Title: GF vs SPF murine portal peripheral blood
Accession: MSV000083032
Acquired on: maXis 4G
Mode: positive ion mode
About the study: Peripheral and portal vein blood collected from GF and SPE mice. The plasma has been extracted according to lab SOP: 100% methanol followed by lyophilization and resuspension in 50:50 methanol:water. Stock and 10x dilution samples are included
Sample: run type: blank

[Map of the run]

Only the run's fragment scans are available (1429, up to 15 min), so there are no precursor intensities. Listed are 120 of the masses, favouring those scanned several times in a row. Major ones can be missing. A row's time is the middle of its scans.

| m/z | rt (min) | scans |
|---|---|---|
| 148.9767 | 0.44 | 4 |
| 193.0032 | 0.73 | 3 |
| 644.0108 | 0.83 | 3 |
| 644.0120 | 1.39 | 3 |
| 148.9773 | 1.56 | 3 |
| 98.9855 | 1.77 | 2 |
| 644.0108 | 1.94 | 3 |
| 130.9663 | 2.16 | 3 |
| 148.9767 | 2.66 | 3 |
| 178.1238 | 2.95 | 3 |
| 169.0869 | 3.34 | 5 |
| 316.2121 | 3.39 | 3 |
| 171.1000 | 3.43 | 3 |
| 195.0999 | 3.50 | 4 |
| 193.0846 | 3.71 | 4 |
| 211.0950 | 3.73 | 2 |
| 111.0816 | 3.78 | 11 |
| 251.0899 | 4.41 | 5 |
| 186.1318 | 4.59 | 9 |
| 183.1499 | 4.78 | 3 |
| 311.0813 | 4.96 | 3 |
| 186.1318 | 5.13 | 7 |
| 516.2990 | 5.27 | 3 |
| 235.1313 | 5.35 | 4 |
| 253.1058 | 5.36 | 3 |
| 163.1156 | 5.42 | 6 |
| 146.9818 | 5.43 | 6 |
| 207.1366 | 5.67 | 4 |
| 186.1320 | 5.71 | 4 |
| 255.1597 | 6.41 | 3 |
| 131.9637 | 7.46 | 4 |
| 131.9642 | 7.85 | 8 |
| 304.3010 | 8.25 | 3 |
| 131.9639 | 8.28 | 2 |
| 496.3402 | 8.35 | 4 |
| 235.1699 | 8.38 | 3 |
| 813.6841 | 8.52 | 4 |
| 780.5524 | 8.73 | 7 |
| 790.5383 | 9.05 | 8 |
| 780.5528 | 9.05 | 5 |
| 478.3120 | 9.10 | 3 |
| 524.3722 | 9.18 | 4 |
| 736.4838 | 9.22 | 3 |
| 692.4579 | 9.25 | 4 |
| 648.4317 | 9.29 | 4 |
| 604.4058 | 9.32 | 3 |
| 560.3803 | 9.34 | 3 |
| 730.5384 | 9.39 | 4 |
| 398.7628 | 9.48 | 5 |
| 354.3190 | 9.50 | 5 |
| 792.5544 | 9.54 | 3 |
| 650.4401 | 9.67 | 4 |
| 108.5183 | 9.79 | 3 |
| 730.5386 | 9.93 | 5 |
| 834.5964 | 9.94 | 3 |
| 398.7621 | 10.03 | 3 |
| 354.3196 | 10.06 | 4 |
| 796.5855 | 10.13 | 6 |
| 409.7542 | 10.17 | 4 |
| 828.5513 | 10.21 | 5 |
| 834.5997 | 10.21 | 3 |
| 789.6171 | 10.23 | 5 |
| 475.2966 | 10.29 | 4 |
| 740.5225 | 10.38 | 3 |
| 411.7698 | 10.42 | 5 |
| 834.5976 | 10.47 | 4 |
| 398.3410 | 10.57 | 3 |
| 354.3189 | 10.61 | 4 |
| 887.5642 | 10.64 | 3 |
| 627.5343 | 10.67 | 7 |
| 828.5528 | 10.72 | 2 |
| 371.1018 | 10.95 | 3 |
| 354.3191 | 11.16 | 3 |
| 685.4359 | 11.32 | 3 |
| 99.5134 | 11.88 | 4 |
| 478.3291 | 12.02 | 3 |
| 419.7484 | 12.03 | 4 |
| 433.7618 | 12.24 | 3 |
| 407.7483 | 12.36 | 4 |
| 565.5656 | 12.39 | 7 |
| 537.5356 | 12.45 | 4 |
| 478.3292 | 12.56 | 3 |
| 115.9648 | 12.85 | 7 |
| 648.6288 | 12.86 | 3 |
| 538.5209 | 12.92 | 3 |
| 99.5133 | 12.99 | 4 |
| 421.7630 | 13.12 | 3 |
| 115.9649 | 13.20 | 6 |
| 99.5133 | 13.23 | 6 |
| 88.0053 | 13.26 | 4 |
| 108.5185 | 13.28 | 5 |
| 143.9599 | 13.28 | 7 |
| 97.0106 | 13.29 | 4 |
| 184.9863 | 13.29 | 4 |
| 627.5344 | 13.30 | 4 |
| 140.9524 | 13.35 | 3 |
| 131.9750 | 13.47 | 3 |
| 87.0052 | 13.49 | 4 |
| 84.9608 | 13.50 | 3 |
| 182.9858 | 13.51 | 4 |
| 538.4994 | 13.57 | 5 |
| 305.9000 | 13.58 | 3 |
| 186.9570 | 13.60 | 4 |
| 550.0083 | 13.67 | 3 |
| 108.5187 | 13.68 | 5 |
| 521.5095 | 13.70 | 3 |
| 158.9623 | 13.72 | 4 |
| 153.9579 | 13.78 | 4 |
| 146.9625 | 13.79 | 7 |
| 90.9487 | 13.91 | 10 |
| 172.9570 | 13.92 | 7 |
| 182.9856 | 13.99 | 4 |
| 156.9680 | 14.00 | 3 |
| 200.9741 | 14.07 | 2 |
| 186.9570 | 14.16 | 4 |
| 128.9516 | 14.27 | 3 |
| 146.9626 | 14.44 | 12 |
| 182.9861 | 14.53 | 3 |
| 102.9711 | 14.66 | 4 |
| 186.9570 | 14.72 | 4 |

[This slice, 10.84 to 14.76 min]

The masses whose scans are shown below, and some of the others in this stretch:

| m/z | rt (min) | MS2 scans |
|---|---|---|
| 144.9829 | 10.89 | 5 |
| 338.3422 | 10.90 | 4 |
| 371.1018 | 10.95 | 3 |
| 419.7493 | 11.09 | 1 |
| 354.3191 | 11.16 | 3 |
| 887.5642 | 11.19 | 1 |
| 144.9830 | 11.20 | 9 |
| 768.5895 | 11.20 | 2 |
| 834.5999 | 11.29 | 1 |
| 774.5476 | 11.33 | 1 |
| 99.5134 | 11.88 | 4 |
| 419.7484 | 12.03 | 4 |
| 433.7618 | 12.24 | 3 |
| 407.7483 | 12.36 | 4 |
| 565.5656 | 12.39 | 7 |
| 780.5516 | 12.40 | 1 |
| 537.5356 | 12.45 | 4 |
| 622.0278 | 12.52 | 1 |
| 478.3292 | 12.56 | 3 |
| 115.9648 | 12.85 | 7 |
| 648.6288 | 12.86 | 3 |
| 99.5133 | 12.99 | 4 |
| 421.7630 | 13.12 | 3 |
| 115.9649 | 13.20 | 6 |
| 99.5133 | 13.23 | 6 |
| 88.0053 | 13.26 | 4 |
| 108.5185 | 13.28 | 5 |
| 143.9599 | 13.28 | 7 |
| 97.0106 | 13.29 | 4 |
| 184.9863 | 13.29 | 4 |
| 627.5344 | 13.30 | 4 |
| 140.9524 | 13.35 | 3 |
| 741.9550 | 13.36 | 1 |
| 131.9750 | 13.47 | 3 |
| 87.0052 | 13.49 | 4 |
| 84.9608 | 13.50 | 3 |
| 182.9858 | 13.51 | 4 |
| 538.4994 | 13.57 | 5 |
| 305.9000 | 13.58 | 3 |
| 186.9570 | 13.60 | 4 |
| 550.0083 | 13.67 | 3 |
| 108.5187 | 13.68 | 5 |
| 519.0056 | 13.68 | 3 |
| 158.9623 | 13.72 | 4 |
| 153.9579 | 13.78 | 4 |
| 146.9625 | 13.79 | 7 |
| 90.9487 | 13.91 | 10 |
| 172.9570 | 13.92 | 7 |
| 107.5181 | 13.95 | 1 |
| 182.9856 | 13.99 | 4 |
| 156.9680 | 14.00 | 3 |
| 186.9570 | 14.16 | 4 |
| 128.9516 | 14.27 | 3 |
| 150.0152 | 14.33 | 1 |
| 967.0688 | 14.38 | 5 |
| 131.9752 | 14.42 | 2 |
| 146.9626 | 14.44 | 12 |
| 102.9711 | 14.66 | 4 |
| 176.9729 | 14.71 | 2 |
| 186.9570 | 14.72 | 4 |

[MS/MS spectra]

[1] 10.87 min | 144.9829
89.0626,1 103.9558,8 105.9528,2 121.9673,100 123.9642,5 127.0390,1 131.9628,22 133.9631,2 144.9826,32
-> Reads as inorganic or metal-containing ion. This scan alone may not settle the call. Estimated probability 0.73.

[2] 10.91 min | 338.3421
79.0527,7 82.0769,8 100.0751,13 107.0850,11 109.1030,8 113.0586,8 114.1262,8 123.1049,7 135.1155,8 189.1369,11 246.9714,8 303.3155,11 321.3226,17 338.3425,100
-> The ion is C22H44NO+. This scan alone may not settle the call.

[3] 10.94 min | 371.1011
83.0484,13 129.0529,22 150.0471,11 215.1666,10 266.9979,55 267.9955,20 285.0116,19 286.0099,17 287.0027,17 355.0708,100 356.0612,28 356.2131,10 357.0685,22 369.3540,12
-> Reads as siloxane background ion. This scan alone may not settle the call. Estimated probability 0.93.

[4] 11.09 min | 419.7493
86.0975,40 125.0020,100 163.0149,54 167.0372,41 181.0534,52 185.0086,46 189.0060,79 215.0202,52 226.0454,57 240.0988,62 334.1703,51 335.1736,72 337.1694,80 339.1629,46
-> No confident match or formula.

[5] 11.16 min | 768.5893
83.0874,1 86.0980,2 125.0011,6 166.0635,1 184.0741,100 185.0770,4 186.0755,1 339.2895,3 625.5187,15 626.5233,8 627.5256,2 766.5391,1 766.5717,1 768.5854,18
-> Lipid: PC O-36:4 (C44H82NO7P, [M+H]+). Sum composition; the individual chains are not resolved.
Peak formulas, by exact mass: m/z 125.0011 C2H6O4P+; m/z 184.0741 C5H15NO4P+; m/z 625.5187 C34H74O7P+ loss of C10H9N

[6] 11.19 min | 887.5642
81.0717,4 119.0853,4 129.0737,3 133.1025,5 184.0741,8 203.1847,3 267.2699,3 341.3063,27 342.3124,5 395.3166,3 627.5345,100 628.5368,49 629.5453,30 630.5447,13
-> The ion is C47H84O13P+. Estimated probability 0.99. Class: Glycerophospholipids.
Peak formulas, by exact mass: m/z 133.1025 C10H13+; m/z 341.3063 C21H41O3+

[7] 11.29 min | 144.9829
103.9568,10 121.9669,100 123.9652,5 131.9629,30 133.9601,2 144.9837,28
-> Likely chromium adduct ion: CrC2H7NO3+. This scan alone may not settle the call. Estimated probability 0.79.

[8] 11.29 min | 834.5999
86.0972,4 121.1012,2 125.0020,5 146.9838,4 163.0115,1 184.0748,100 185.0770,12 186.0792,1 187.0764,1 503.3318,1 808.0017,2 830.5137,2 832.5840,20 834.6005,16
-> Probably PC 40:6, C48H84NO8P, as [M+H]+. This scan alone may not settle the call. Estimated probability 0.81.
Peak formulas, by exact mass: m/z 184.0748 C5H15NO4P+; m/z 834.6005 C48H85NO8P+ precursor

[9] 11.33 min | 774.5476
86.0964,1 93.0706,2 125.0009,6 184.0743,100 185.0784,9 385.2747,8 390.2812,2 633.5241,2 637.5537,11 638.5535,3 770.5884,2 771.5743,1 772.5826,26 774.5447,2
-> Tentative composition C45H77NO7P+. Estimated probability 0.80. Class: Glycerophospholipids.
Peak formulas, by exact mass: m/z 125.0009 C2H6O4P+; m/z 184.0743 C5H15NO4P+; m/z 774.5447 C45H77NO7P+ precursor

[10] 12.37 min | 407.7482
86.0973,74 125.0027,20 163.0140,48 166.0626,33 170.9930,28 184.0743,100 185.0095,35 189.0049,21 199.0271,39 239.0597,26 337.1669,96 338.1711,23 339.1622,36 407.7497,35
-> Unassigned.

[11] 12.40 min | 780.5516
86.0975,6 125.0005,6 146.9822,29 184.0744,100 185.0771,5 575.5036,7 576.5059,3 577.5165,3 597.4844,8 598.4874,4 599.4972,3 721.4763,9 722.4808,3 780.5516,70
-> Tentative composition C42H80NNaO8P+. Estimated probability 0.62. Class: Glycerophospholipids.
Peak formulas, by exact mass: m/z 86.0975 C5H12N+; m/z 146.9822 C2H5NaO4P+; m/z 780.5516 C42H80NNaO8P+ precursor

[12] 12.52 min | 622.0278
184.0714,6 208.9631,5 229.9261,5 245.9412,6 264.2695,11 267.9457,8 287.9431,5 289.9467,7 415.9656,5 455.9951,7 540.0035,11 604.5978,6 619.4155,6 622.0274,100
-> Not annotated.

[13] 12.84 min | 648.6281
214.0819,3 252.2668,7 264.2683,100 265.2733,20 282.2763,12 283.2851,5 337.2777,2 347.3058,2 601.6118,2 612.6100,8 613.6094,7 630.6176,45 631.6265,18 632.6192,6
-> The ion is C42H82NO3+. This scan alone may not settle the call.

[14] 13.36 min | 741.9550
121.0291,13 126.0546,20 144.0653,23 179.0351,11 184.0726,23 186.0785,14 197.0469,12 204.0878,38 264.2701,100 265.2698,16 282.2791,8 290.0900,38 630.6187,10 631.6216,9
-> No confident match or formula.

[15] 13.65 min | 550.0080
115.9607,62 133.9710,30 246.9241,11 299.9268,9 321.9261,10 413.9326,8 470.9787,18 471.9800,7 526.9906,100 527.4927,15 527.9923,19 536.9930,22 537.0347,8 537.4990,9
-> Reads as inorganic or metal-containing ion. Estimated probability 0.65.

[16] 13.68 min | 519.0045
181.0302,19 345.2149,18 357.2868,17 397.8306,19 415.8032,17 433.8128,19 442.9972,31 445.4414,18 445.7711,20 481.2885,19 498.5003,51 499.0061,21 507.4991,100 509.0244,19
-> Reads as inorganic or metal-containing ion. Estimated probability 0.65.

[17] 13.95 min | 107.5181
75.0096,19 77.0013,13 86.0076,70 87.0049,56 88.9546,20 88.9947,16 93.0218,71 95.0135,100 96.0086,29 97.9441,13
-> Unknown.

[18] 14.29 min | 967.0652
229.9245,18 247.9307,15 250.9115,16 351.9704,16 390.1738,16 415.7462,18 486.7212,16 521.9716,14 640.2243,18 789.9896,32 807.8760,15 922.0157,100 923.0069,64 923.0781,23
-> Precursor loses CO2 to 923.0781, C2H7N to 922.0157.

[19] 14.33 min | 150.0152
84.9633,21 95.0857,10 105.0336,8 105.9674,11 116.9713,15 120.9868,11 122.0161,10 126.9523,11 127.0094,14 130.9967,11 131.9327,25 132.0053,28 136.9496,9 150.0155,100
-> Precursor loses H2O to 132.0053.

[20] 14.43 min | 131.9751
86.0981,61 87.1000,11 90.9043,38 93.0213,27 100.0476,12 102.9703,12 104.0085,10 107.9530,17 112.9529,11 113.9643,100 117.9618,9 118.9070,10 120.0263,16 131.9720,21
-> Reads as inorganic or metal-containing ion. Estimated probability 0.80.

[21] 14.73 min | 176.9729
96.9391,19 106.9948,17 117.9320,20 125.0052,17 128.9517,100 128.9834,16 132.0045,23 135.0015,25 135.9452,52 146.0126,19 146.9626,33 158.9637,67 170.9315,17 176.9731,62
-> Reads as inorganic or metal-containing ion. Estimated probability 0.65.

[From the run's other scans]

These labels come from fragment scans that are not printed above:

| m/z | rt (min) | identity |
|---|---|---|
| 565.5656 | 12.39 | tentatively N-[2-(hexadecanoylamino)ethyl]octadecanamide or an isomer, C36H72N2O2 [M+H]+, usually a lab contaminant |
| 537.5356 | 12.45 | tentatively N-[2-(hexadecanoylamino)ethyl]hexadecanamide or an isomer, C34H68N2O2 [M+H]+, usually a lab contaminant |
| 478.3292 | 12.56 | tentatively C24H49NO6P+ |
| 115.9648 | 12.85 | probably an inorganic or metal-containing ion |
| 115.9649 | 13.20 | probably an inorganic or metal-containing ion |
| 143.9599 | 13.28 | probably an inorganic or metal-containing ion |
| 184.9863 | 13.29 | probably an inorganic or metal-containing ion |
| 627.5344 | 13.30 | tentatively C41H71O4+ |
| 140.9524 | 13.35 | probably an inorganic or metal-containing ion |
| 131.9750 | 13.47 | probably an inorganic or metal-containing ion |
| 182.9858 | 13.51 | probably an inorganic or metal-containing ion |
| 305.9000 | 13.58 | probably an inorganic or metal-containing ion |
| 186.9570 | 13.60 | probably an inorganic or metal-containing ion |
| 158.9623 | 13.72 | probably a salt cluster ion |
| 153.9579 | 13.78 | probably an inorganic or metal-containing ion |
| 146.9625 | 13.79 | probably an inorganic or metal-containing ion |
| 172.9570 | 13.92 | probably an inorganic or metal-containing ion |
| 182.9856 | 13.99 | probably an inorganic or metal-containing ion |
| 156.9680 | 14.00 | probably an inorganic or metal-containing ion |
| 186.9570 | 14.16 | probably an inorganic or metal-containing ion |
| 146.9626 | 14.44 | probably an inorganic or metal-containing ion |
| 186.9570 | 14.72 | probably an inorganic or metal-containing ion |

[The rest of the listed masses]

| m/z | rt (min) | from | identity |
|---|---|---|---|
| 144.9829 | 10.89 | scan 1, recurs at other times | probably an inorganic or metal-containing ion (perhaps background, or a peak's tail) |
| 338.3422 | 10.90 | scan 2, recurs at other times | probably C22H44NO+ (perhaps background, or a peak's tail) |
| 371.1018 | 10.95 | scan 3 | probably a siloxane background ion |
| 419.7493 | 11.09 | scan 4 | unlabelled |
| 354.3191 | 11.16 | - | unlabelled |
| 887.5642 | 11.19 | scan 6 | C47H84O13P+ |
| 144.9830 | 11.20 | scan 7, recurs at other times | probably a chromium adduct ion (perhaps background, or a peak's tail) |
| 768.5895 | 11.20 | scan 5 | PC O-36:4, C44H82NO7P [M+H]+ |
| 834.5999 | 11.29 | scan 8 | likely PC 40:6, C48H84NO8P [M+H]+ |
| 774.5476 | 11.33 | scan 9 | tentatively C45H77NO7P+ |
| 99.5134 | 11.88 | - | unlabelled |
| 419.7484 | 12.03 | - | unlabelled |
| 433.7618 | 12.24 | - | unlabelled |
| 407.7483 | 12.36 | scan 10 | unlabelled |
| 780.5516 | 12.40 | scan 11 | tentatively C42H80NNaO8P+ |
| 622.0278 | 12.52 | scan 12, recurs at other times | unlabelled (perhaps background, or a peak's tail) |
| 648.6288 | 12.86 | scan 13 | probably C42H82NO3+ |
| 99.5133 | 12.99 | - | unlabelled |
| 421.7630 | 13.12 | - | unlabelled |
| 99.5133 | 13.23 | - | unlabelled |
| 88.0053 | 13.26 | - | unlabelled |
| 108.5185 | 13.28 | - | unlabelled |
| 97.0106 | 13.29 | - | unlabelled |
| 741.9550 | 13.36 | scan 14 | unlabelled |
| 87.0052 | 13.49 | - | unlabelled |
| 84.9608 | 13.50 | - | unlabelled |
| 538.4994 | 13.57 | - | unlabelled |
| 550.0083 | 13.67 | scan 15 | probably an inorganic or metal-containing ion |
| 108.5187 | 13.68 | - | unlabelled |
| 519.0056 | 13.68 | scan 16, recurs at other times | probably an inorganic or metal-containing ion (perhaps background, or a peak's tail) |
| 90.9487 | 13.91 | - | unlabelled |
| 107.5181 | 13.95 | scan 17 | unlabelled |
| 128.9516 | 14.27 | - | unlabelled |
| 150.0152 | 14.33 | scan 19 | unlabelled |
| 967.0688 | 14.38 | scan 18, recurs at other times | unlabelled (perhaps background, or a peak's tail) |
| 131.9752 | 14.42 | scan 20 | probably an inorganic or metal-containing ion |
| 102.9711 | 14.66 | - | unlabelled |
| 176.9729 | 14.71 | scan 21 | probably an inorganic or metal-containing ion |